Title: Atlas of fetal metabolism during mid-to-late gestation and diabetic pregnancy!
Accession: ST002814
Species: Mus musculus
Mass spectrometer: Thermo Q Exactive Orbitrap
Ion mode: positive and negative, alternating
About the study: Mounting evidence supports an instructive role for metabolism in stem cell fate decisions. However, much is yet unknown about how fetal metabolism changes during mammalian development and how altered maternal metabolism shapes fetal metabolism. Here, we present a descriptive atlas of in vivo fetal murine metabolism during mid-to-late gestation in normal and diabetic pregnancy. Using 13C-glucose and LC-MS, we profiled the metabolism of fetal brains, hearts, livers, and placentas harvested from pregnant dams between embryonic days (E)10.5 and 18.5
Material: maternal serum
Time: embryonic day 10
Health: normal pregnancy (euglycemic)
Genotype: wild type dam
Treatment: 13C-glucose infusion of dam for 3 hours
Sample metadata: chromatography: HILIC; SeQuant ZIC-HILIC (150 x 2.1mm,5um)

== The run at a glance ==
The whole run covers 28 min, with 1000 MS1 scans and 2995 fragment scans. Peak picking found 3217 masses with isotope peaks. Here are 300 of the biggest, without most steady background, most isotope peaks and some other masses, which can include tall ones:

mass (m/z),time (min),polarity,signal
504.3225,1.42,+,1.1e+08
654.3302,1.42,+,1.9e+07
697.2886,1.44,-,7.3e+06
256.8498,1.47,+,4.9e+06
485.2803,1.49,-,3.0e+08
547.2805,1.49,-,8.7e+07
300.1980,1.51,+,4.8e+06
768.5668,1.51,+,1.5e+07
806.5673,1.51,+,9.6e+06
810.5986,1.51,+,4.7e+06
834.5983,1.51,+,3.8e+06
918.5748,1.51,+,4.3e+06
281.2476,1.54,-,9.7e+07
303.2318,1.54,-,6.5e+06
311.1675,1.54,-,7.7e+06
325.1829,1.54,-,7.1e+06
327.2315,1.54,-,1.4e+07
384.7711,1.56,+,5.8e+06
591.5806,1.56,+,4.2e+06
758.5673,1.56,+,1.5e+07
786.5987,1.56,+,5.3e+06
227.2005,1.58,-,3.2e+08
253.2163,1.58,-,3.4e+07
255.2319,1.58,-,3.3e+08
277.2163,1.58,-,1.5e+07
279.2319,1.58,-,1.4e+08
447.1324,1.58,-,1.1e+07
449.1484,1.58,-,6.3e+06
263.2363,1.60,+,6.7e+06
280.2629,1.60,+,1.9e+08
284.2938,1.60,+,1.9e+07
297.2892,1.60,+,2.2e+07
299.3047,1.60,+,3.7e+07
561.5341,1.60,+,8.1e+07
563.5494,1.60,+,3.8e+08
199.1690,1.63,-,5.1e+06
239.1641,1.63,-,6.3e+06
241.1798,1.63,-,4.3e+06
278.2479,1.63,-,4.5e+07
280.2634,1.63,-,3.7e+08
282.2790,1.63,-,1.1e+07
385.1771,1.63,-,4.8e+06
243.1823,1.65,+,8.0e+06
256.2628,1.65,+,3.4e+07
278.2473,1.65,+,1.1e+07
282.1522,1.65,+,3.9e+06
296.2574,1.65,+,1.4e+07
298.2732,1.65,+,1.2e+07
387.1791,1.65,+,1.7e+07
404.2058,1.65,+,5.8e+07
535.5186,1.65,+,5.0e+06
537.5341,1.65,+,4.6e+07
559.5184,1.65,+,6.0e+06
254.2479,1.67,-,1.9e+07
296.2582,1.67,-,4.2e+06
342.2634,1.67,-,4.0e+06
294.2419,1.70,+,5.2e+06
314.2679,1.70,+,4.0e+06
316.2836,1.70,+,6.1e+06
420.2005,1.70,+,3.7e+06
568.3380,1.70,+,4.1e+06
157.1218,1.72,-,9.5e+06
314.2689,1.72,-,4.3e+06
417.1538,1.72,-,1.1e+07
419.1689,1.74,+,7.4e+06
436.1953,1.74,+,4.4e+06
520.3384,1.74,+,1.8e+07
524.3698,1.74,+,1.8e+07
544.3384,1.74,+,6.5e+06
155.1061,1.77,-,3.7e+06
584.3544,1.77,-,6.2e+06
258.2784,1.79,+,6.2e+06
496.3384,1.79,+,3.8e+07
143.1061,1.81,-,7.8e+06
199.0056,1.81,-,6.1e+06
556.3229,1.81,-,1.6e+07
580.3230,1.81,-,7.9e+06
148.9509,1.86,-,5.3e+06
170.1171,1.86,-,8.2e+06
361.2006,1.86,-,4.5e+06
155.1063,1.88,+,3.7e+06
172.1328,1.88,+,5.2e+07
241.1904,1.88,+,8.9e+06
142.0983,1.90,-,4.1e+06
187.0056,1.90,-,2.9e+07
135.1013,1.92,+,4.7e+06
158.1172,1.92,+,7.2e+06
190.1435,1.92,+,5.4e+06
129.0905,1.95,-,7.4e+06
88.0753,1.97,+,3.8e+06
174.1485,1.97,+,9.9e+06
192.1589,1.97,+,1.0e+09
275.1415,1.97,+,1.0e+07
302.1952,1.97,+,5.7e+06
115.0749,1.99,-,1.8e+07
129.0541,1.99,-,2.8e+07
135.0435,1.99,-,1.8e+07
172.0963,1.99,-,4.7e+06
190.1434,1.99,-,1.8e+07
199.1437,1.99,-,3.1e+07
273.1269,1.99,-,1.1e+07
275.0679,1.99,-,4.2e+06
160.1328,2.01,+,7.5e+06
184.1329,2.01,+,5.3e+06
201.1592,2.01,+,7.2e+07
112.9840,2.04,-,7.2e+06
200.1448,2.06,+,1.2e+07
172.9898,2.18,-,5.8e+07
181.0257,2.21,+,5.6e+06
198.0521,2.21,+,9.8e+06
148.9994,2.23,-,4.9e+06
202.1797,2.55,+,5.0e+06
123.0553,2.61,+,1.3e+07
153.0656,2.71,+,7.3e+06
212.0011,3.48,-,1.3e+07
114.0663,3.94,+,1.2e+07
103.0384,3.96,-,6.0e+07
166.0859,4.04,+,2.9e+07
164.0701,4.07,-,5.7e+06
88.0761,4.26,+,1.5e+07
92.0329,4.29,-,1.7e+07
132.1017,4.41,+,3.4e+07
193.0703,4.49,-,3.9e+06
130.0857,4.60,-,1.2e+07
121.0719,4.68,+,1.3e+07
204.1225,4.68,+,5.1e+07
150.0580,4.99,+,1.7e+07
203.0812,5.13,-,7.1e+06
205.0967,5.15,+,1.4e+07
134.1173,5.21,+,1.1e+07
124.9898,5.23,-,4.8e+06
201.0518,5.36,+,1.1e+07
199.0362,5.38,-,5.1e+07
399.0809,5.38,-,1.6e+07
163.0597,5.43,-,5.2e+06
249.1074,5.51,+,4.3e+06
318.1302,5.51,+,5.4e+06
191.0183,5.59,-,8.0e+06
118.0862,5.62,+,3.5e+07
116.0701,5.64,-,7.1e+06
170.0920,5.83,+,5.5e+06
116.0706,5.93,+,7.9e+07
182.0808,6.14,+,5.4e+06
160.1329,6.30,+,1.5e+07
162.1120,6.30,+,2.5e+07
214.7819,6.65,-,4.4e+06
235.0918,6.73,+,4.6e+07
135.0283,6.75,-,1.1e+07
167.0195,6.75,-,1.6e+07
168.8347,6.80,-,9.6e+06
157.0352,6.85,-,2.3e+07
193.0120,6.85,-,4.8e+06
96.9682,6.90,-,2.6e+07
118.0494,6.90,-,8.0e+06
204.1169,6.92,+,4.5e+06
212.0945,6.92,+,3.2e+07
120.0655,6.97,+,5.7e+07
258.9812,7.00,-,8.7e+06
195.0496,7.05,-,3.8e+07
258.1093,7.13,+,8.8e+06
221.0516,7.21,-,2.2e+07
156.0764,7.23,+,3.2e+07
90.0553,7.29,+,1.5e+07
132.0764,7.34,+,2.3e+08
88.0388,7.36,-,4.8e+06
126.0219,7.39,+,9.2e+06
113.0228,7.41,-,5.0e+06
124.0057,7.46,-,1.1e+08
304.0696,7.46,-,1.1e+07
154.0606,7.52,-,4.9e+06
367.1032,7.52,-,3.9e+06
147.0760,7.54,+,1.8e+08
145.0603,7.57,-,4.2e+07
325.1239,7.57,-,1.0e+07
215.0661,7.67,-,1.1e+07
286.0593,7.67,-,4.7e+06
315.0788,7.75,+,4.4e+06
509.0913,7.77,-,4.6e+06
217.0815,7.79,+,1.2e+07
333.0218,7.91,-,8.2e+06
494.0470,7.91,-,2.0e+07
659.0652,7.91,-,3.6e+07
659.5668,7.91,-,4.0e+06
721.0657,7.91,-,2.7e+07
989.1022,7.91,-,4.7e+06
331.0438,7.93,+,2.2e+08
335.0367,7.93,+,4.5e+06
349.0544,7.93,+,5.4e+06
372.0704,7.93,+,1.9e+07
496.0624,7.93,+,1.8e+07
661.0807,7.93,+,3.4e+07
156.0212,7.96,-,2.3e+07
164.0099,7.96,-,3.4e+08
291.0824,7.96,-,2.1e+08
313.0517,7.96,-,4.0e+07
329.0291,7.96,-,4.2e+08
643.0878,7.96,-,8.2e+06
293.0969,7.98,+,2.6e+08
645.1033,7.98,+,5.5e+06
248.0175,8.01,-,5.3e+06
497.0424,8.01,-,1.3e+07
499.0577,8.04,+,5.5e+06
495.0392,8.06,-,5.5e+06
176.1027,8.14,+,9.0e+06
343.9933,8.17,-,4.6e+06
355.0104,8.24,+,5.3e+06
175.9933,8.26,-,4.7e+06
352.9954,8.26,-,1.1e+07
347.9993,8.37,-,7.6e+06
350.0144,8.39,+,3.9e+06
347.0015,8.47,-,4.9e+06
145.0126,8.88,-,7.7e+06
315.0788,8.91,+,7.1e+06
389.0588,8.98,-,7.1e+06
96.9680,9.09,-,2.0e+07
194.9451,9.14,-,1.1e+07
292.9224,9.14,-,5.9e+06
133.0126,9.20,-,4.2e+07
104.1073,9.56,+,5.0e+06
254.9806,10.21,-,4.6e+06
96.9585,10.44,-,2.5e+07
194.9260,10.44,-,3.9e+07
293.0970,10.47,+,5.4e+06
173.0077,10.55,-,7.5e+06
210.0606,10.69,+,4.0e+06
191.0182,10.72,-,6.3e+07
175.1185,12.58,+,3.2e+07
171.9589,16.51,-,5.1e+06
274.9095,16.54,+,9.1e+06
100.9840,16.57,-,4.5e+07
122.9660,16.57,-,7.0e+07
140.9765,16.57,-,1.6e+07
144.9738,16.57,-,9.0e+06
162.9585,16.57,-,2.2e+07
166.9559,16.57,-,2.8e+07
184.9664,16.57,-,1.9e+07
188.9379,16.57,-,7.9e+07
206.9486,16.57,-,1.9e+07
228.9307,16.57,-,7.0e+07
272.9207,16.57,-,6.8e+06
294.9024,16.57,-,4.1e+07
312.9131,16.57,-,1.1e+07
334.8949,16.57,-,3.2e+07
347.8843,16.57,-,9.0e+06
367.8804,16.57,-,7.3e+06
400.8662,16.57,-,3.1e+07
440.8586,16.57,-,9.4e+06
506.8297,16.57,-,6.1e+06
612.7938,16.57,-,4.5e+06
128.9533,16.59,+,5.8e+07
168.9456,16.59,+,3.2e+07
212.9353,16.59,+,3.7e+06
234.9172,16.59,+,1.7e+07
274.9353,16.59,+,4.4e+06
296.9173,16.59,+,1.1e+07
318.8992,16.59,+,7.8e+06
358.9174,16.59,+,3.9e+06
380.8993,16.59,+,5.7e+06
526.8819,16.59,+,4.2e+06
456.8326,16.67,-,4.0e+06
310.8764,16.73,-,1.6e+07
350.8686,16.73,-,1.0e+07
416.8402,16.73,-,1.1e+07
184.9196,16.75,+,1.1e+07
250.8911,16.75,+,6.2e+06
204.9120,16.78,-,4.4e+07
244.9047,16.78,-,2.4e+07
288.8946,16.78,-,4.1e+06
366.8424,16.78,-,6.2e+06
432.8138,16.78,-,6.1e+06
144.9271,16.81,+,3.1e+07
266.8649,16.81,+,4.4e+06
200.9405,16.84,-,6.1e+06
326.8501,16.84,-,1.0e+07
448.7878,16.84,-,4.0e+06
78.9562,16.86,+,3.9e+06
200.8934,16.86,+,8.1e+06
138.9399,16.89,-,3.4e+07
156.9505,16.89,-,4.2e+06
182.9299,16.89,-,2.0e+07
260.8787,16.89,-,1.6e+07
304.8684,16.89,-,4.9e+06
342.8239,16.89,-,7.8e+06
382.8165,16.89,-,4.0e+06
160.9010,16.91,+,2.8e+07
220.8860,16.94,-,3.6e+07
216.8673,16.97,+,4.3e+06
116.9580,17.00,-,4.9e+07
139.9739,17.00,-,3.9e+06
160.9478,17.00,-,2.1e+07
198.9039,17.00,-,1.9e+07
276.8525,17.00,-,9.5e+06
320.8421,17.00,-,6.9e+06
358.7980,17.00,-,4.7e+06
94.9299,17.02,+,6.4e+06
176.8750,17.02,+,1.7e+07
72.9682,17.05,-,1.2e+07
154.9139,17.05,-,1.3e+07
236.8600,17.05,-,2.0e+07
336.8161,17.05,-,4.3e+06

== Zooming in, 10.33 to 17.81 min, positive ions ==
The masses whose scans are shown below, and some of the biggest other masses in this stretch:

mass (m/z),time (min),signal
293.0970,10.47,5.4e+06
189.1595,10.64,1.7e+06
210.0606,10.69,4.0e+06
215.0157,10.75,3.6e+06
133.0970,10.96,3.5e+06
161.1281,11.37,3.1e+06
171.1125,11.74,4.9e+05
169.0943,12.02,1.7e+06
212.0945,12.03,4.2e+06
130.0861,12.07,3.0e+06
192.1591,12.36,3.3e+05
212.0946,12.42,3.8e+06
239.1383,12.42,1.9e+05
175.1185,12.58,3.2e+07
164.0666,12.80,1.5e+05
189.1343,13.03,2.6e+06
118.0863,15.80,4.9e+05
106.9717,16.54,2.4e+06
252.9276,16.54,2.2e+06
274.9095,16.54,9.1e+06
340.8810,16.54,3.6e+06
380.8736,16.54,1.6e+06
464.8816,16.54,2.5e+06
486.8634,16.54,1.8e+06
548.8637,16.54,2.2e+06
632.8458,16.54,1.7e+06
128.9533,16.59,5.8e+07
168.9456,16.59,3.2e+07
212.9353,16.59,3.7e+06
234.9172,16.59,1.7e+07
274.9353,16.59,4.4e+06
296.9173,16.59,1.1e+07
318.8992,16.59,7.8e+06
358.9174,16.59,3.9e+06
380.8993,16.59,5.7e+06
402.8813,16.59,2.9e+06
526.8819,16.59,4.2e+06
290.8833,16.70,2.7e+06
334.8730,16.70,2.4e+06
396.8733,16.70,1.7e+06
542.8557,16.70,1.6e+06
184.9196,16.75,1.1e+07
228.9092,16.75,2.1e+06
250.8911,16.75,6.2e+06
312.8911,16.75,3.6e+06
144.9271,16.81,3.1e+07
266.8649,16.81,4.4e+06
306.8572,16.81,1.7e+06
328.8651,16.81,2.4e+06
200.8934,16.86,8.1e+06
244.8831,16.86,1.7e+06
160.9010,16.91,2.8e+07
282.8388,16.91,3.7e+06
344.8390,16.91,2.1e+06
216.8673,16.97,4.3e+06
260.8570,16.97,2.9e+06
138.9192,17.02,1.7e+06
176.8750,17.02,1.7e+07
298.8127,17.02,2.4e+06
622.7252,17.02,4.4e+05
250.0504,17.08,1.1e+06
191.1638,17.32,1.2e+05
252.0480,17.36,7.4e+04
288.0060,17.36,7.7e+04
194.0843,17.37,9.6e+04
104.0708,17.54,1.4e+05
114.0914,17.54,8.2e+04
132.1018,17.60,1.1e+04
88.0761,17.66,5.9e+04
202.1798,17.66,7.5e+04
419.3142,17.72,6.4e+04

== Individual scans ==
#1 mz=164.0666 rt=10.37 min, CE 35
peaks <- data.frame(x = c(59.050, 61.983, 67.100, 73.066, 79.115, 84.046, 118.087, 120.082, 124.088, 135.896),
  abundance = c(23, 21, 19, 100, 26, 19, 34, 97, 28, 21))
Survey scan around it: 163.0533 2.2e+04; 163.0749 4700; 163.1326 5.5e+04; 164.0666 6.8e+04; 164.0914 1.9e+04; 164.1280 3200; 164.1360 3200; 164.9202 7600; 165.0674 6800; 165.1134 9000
No confident formula. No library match.

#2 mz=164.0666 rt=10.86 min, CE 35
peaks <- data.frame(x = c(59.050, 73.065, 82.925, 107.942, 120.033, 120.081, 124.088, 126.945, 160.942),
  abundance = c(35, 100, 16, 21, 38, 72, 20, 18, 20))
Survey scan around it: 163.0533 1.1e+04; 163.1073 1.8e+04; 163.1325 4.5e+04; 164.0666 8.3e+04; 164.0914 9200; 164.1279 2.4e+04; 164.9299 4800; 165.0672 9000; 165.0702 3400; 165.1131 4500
Probably not a sample metabolite as such: magnesium adduct ion, MgC6H10N3O+. A better scan would help confirm this. (p = 0.86)

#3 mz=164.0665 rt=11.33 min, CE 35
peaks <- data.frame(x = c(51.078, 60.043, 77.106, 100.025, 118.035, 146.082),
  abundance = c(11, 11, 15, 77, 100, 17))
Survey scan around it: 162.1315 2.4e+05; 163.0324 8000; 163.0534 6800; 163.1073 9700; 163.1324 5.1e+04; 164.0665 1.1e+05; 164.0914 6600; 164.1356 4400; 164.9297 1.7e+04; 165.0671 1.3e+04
Probably not a sample metabolite as such: magnesium adduct ion, MgC6H10N3O+. (p = 0.65)

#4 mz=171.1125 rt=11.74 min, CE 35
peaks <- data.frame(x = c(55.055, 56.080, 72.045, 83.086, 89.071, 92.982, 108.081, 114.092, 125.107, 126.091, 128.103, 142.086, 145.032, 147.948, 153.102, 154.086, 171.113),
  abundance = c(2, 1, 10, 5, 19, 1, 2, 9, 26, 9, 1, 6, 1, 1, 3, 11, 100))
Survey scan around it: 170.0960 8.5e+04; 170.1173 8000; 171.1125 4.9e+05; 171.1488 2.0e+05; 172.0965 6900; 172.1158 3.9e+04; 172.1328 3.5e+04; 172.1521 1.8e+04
The ion is C8H15N2O2+. (p = 0.99).
Fragment ions:
  171.113: C8H15N2O2+ (precursor)
  154.086: C8H12NO2+ loss of NH3
  153.102: C8H13N2O+ loss of H2O
  142.086: C7H12NO2+ loss of CH3N
  126.091: C7H12NO+ loss of CH3NO
  125.107: C7H13N2+ loss of CH2O2
  114.092: C6H12NO+ loss of C2H3NO
  108.081: C7H10N+ loss of CH5NO2
  89.071: C3H9N2O+ loss of C5H6O
  83.086: C6H11+ loss of C2H4N2O2
  72.045: C3H6NO+ loss of C5H9NO
  55.055: C4H7+
Ranked candidates for C8H14N2O2 [M+H]+:
  0.10 1,5-diazecane-2,6-dione, O=C1CCCCNC(=O)CCN1
  0.90 not listed

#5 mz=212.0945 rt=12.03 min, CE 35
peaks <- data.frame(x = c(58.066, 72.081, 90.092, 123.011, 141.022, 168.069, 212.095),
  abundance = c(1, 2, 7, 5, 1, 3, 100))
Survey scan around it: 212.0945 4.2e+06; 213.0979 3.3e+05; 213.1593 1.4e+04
The ion is C7H18NO4S+. (p = 1.00). Likely class: Organic sulfonic acids and derivatives.
Fragment ions:
  212.095: C7H18NO4S+ (precursor)
  168.069: C5H14NO3S+ loss of C2H4O
  141.022: C3H9O4S+ loss of C4H9N
  123.011: C3H7O3S+ loss of C4H11NO
  90.092: C4H12NO+
  72.081: C4H10N+
  58.066: C3H8N+

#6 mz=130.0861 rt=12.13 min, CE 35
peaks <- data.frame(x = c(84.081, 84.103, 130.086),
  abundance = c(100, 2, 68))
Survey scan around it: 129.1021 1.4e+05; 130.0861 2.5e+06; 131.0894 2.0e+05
C6H12NO2+; most likely C6H11NO2 as [M+H]+. No structure assigned. (p = 0.97).
Fragment ions:
  130.086: C6H12NO2+ (precursor)
  84.081: C5H10N+ loss of CH2O2

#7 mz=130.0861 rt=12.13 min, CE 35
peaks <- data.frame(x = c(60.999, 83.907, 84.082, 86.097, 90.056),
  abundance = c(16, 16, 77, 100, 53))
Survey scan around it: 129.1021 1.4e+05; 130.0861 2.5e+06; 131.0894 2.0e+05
The ion is C6H12NO2+. (p = 0.99).
Fragment ions:
  90.056: C3H8NO2+ loss of C3H4
  86.097: C5H12N+ loss of CO2
  84.082: C5H10N+ loss of CH2O2
Ranked candidates for C6H11NO2 [M+H]+:
  0.06 2-(prop-1-en-2-ylamino)propanoic acid, C=C(C)NC(C)C(=O)O
  0.04 4,4,5-trimethyl-1,3-oxazolidin-2-one, CC1OC(=O)NC1(C)C
  0.90 not listed

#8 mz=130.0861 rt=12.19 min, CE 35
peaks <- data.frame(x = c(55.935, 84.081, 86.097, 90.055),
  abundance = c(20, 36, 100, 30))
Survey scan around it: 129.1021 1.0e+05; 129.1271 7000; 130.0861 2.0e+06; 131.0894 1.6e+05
The ion is C6H12NO2+. (p = 0.99).
Fragment ions:
  90.055: C3H8NO2+ loss of C3H4
  86.097: C5H12N+ loss of CO2
  84.081: C5H10N+ loss of CH2O2

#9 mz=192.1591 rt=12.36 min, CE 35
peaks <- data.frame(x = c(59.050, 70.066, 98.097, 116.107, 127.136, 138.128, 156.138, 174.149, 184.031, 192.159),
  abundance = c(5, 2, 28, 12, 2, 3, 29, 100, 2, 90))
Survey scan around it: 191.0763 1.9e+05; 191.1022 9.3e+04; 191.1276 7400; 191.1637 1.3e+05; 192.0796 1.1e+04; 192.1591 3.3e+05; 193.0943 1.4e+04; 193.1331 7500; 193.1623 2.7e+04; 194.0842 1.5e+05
C9H21NO3, seen as [M+H]+. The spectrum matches Triisopropanolamine, CC(O)CN(CC(C)O)CC(C)O (MSI level 2).
Fragment ions:
  192.159: C9H22NO3+ (precursor)
  174.149: C9H20NO2+ loss of H2O
  156.138: C9H18NO+ loss of 2 H2O
  138.128: C9H16N+ loss of 3 H2O
  116.107: C6H14NO+ loss of C3H8O2
  98.097: C6H12N+
  59.050: C3H7O+

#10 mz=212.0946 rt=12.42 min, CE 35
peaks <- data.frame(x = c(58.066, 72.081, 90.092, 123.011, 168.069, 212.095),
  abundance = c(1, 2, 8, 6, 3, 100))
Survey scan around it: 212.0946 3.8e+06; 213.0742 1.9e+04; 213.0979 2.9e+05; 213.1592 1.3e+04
The ion is C7H18NO4S+. (p = 1.00). Likely class: Organic sulfonic acids and derivatives.
Fragment ions:
  212.095: C7H18NO4S+ (precursor)
  168.069: C5H14NO3S+ loss of C2H4O
  123.011: C3H7O3S+ loss of C4H11NO
  90.092: C4H12NO+
  72.081: C4H10N+
  58.066: C3H8N+

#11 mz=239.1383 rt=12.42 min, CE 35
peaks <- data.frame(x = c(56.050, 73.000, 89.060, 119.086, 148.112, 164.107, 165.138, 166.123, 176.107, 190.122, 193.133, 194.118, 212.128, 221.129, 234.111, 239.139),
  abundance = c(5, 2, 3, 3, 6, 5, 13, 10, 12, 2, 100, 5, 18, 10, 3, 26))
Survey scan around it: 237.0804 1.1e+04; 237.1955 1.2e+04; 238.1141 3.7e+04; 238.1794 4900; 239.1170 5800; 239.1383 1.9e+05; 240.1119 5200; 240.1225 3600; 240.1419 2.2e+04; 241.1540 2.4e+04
The ion is C12H19N2O3+. (p = 0.98). Likely class: Carboxylic acids and derivatives.
Fragment ions:
  239.139: C12H19N2O3+ (precursor)
  221.129: C12H17N2O2+ loss of H2O
  212.128: C11H18NO3+ loss of HCN
  194.118: C11H16NO2+ loss of CH3NO
  193.133: C11H17N2O+ loss of CH2O2
  176.107: C11H14NO+ loss of CH5NO2
  166.123: C10H16NO+ loss of C2H3NO2
  165.138: C10H17N2+ loss of C2H2O3
  164.107: C10H14NO+ loss of C2H5NO2
  148.112: C10H14N+ loss of C2H5NO3
  56.050: C3H6N+
Ranked candidates for C12H18N2O3 [M+H]+:
  0.04 O=C(O)C1C2CNCC(C2)C2CCCC(=O)N21
  0.04 2-amino-6-(2-formyl-5-methylpyrrol-1-yl)hexanoic acid, Cc1ccc(C=O)n1CCCCC(N)C(=O)O (in silico)
  0.03 O=C(O)C1CC2(CN1)CC1(CCCC1)NC2=O
  0.89 not listed

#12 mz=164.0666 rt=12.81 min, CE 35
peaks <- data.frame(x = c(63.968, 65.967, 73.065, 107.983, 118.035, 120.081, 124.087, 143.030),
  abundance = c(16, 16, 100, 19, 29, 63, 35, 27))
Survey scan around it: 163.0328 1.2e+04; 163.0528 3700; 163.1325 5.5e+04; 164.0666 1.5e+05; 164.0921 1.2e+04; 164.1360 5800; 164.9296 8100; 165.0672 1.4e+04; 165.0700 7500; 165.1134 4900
Probably not a sample metabolite as such: magnesium adduct ion, MgC6H10N3O+. A better scan would help confirm this. (p = 0.86)

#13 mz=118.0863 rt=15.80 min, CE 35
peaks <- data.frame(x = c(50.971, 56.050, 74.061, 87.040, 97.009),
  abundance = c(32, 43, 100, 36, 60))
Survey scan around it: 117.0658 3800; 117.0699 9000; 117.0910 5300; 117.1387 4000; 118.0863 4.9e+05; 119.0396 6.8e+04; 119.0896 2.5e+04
Ion formula probably C5H12NO2+. (p = 0.84).
Fragment ions:
  74.061: C3H8NO+ loss of C2H4O
  56.050: C3H6N+ loss of C2H6O2

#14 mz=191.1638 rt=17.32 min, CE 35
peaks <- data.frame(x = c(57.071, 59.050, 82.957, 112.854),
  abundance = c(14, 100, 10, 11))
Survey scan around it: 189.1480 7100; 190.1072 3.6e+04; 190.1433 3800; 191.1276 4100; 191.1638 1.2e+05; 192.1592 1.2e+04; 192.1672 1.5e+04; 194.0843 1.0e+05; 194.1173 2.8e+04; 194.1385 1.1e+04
C10H23O3+; most likely C10H22O3 as [M+H]+. No structure assigned. (p = 0.86).
Fragment ions:
  59.050: C3H7O+
  57.071: C4H9+
Ranked candidates for C10H22O3 [M+H]+:
  0.13 3-(3-butoxypropoxy)propan-1-ol, CCCCOCCCOCCCO (in silico)
  0.08 2-(3-butoxypropoxy)propan-2-ol, CCCCOCCCOC(C)(C)O
  0.05 3-[3-(2-methylpropoxy)propoxy]propan-1-ol, CC(C)COCCCOCCCO
  0.74 not listed

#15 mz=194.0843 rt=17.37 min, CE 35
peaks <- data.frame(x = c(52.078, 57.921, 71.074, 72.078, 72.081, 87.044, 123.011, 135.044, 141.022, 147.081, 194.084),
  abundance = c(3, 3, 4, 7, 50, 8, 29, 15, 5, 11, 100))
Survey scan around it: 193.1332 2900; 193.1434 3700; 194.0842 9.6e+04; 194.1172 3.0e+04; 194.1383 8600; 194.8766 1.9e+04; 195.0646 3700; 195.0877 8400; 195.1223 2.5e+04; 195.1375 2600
C7H16NO3S+; most likely C7H17NO4S as [M+H-H2O]+. No structure assigned. A better scan would help confirm this. (p = 0.71).
Fragment ions:
  194.084: C7H16NO3S+ (precursor)
  123.011: C3H7O3S+ loss of C4H9N
  87.044: C4H7O2+
  72.081: C4H10N+
Ranked candidates for C7H17NO4S [M+H-H2O]+:
  0.32 3-[2-hydroxypropyl(methyl)amino]propane-1-sulfonic acid, CC(O)CN(C)CCCS(=O)(=O)O
  0.68 not listed

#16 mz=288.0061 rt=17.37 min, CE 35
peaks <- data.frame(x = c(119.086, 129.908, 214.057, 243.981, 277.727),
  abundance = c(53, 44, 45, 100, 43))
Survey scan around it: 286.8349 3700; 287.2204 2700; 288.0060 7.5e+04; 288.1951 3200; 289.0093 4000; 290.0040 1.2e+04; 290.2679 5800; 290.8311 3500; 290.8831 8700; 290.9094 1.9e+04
Likely inorganic or metal-containing ion. (p = 0.65)

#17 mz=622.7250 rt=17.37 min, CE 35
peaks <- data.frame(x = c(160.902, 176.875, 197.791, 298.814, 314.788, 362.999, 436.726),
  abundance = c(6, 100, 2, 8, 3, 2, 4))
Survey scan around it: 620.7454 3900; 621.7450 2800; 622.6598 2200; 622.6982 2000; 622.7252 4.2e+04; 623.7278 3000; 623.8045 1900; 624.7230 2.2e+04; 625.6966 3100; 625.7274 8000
Likely inorganic or metal-containing ion. (p = 0.80)

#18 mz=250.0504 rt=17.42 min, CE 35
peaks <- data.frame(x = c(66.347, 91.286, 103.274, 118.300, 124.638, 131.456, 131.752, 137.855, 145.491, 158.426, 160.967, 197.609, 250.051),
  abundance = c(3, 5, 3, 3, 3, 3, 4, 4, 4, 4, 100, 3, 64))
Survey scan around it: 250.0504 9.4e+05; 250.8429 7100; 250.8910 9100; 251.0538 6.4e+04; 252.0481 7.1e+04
The ion is C7H17KNO4S+. This ion alone may not settle the call. (p = 0.96).
Fragment ions:
  250.051: C7H17KNO4S+ (precursor)
  160.967: C3H6KO3S+ loss of C4H11NO

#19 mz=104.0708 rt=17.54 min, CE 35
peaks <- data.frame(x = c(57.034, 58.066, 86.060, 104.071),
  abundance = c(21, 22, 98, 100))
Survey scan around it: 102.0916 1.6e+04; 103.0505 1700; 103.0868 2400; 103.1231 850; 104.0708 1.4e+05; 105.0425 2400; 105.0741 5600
Tentatively 3-aminoisobutanoic acid, CC(CN)C(=O)O (C4H9NO2, [M+H]+). (p = 0.62).
Fragment ions:
  104.071: C4H10NO2+ (precursor)
  86.060: C4H8NO+ loss of H2O
  58.066: C3H8N+ loss of CH2O2
  57.034: C3H5O+ loss of CH5NO
Ranked candidates for C4H9NO2 [M+H]+:
  0.62 3-aminoisobutanoic acid, CC(CN)C(=O)O
  0.38 not listed

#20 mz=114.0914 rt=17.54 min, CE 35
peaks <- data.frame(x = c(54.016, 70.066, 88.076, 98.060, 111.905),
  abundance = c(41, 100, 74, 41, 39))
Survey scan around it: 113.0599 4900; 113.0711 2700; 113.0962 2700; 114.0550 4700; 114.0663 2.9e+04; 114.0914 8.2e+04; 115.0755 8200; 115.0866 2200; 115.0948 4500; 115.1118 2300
C6H12NO+; most likely C6H11NO as [M+H]+. No structure assigned. (p = 0.77).
Fragment ions:
  98.060: C5H8NO+ loss of CH4
  88.076: C4H10NO+ loss of C2H2
  70.066: C4H8N+ loss of C2H4O
Ranked candidates for C6H11NO [M+H]+:
  0.26 2,4,5-trimethyl-2,5-dihydro-1,3-oxazole, CC1=NC(C)OC1C
  0.74 not listed

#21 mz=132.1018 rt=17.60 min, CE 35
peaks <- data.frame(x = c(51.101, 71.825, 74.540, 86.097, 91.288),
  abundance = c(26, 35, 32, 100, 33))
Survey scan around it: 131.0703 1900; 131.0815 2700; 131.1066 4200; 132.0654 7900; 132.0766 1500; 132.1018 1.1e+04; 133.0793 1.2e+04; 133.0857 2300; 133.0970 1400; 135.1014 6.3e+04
The ion is C6H14NO2+. A better scan would help confirm this. Some main peaks are unassigned, so the spectrum may be mixed.

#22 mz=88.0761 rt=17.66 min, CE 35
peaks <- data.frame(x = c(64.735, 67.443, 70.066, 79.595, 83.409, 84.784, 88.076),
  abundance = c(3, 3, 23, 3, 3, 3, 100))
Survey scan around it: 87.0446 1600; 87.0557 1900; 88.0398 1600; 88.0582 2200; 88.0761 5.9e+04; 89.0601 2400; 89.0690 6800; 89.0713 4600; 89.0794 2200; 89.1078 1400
The ion is C4H10NO+. A better scan would help confirm this. (p = 0.98).
Fragment ions:
  88.076: C4H10NO+ (precursor)
  70.066: C4H8N+ loss of H2O

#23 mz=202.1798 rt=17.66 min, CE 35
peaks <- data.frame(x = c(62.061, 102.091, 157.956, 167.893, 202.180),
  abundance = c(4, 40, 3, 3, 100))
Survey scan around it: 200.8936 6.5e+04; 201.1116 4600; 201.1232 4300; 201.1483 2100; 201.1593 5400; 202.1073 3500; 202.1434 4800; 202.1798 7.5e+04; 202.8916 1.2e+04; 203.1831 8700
[M+H]+ of C11H23NO2, probably 4-Hydroxy-1-(2-hydroxyethyl)-2,2,6,6-tetramethylpiperidine, CC1(C)CC(O)CC(C)(C)N1CCO. (p = 0.77).
Fragment ions:
  202.180: C11H24NO2+ (precursor)
  102.091: C5H12NO+
  62.061: C2H8NO+
Ranked candidates for C11H23NO2 [M+H]+:
  0.77 4-Hydroxy-1-(2-hydroxyethyl)-2,2,6,6-tetramethylpiperidine, CC1(C)CC(O)CC(C)(C)N1CCO
  0.23 not listed

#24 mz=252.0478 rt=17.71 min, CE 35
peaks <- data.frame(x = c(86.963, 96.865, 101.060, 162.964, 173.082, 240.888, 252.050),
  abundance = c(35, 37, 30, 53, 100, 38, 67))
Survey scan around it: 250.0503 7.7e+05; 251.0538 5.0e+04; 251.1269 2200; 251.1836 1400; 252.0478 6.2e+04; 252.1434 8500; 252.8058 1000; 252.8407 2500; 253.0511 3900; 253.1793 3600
Likely inorganic or metal-containing ion. (p = 0.65)

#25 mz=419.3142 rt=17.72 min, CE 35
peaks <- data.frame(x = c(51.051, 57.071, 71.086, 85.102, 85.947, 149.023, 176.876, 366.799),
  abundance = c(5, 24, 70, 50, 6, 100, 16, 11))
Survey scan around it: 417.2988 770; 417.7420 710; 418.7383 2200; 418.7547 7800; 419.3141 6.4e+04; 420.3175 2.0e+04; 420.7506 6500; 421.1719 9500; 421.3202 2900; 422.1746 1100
C26H43O4+; most likely C26H42O4 as [M+H]+. No structure assigned. (p = 0.97).
Fragment ions:
  149.023: C8H5O3+
  85.102: C6H13+
  71.086: C5H11+
  57.071: C4H9+

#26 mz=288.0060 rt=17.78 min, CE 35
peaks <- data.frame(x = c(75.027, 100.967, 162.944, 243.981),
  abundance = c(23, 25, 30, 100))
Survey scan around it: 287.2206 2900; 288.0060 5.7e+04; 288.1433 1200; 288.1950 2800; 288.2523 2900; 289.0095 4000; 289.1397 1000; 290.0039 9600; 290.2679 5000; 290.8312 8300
Likely inorganic or metal-containing ion. (p = 0.65)

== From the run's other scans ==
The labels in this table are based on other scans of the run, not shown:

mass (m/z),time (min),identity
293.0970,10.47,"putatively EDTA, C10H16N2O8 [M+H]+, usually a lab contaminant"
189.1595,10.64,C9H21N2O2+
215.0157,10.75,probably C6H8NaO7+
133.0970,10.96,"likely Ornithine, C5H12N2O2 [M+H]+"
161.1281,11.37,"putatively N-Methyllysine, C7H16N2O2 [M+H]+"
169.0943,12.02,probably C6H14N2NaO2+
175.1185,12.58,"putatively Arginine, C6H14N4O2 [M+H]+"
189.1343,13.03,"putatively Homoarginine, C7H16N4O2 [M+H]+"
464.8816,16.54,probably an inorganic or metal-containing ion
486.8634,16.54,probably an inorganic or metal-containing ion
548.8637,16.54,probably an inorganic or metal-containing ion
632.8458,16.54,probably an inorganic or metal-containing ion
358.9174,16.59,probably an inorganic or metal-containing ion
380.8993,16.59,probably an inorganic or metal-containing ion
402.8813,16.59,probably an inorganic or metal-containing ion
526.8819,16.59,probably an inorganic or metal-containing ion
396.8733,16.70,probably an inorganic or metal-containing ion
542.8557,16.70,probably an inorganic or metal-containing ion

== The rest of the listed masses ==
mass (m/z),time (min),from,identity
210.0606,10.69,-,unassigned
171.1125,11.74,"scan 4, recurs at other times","C8H15N2O2+ (perhaps background, or a peak's tail)"
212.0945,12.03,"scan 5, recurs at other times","C7H18NO4S+ (perhaps background, or a peak's tail)"
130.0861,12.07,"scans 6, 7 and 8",probably C6H11NO2 [M+H]+
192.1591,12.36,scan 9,"putatively Triisopropanolamine, C9H21NO3 [M+H]+, usually a lab contaminant"
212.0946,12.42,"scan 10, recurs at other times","C7H18NO4S+ (perhaps background, or a peak's tail)"
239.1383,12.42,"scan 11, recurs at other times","C12H19N2O3+ (perhaps background, or a peak's tail)"
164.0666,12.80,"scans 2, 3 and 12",probably a magnesium adduct ion
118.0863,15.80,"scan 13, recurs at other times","tentatively C5H12NO2+ (perhaps background, or a peak's tail)"
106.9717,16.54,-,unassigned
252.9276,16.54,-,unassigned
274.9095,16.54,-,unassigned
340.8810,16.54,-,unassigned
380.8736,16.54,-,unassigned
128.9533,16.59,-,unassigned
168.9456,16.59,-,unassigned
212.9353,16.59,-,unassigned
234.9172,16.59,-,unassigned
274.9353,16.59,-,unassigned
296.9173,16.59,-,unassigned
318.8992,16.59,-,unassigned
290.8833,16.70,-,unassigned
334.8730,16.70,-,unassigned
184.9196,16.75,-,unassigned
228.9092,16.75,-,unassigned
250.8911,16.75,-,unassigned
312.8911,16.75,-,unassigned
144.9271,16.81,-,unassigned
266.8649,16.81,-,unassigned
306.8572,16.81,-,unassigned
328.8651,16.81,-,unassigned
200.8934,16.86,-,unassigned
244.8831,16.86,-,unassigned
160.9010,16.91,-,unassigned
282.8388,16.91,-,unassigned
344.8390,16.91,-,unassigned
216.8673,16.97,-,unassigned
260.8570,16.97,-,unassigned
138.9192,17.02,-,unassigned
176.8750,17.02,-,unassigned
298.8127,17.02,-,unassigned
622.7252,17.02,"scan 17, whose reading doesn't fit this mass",unassigned
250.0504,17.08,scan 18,probably C7H17KNO4S+
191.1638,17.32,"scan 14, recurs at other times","probably C10H22O3 [M+H]+ (perhaps background, or a peak's tail)"
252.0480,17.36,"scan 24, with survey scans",probably an isotope peak of 250.0504
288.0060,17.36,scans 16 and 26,probably an inorganic or metal-containing ion
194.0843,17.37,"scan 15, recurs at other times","probably C7H17NO4S [M+H-H2O]+ (perhaps background, or a peak's tail)"
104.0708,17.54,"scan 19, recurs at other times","tentatively 3-aminoisobutanoic acid, C4H9NO2 [M+H]+ (perhaps background, or a peak's tail)"
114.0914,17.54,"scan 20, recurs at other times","probably C6H11NO [M+H]+ (perhaps background, or a peak's tail)"
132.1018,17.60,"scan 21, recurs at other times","probably C6H14NO2+ (the spectrum may be mixed) (perhaps background, or a peak's tail)"
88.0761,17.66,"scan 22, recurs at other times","probably C4H10NO+ (perhaps background, or a peak's tail)"
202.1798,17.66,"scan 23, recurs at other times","likely 4-Hydroxy-1-(2-hydroxyethyl)-2,2,6,6-tetramethylpiperidine, C11H23NO2 [M+H]+, usually a lab contaminant (perhaps background, or a peak's tail)"
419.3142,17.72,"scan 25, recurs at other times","probably C26H42O4 [M+H]+ (perhaps background, or a peak's tail)"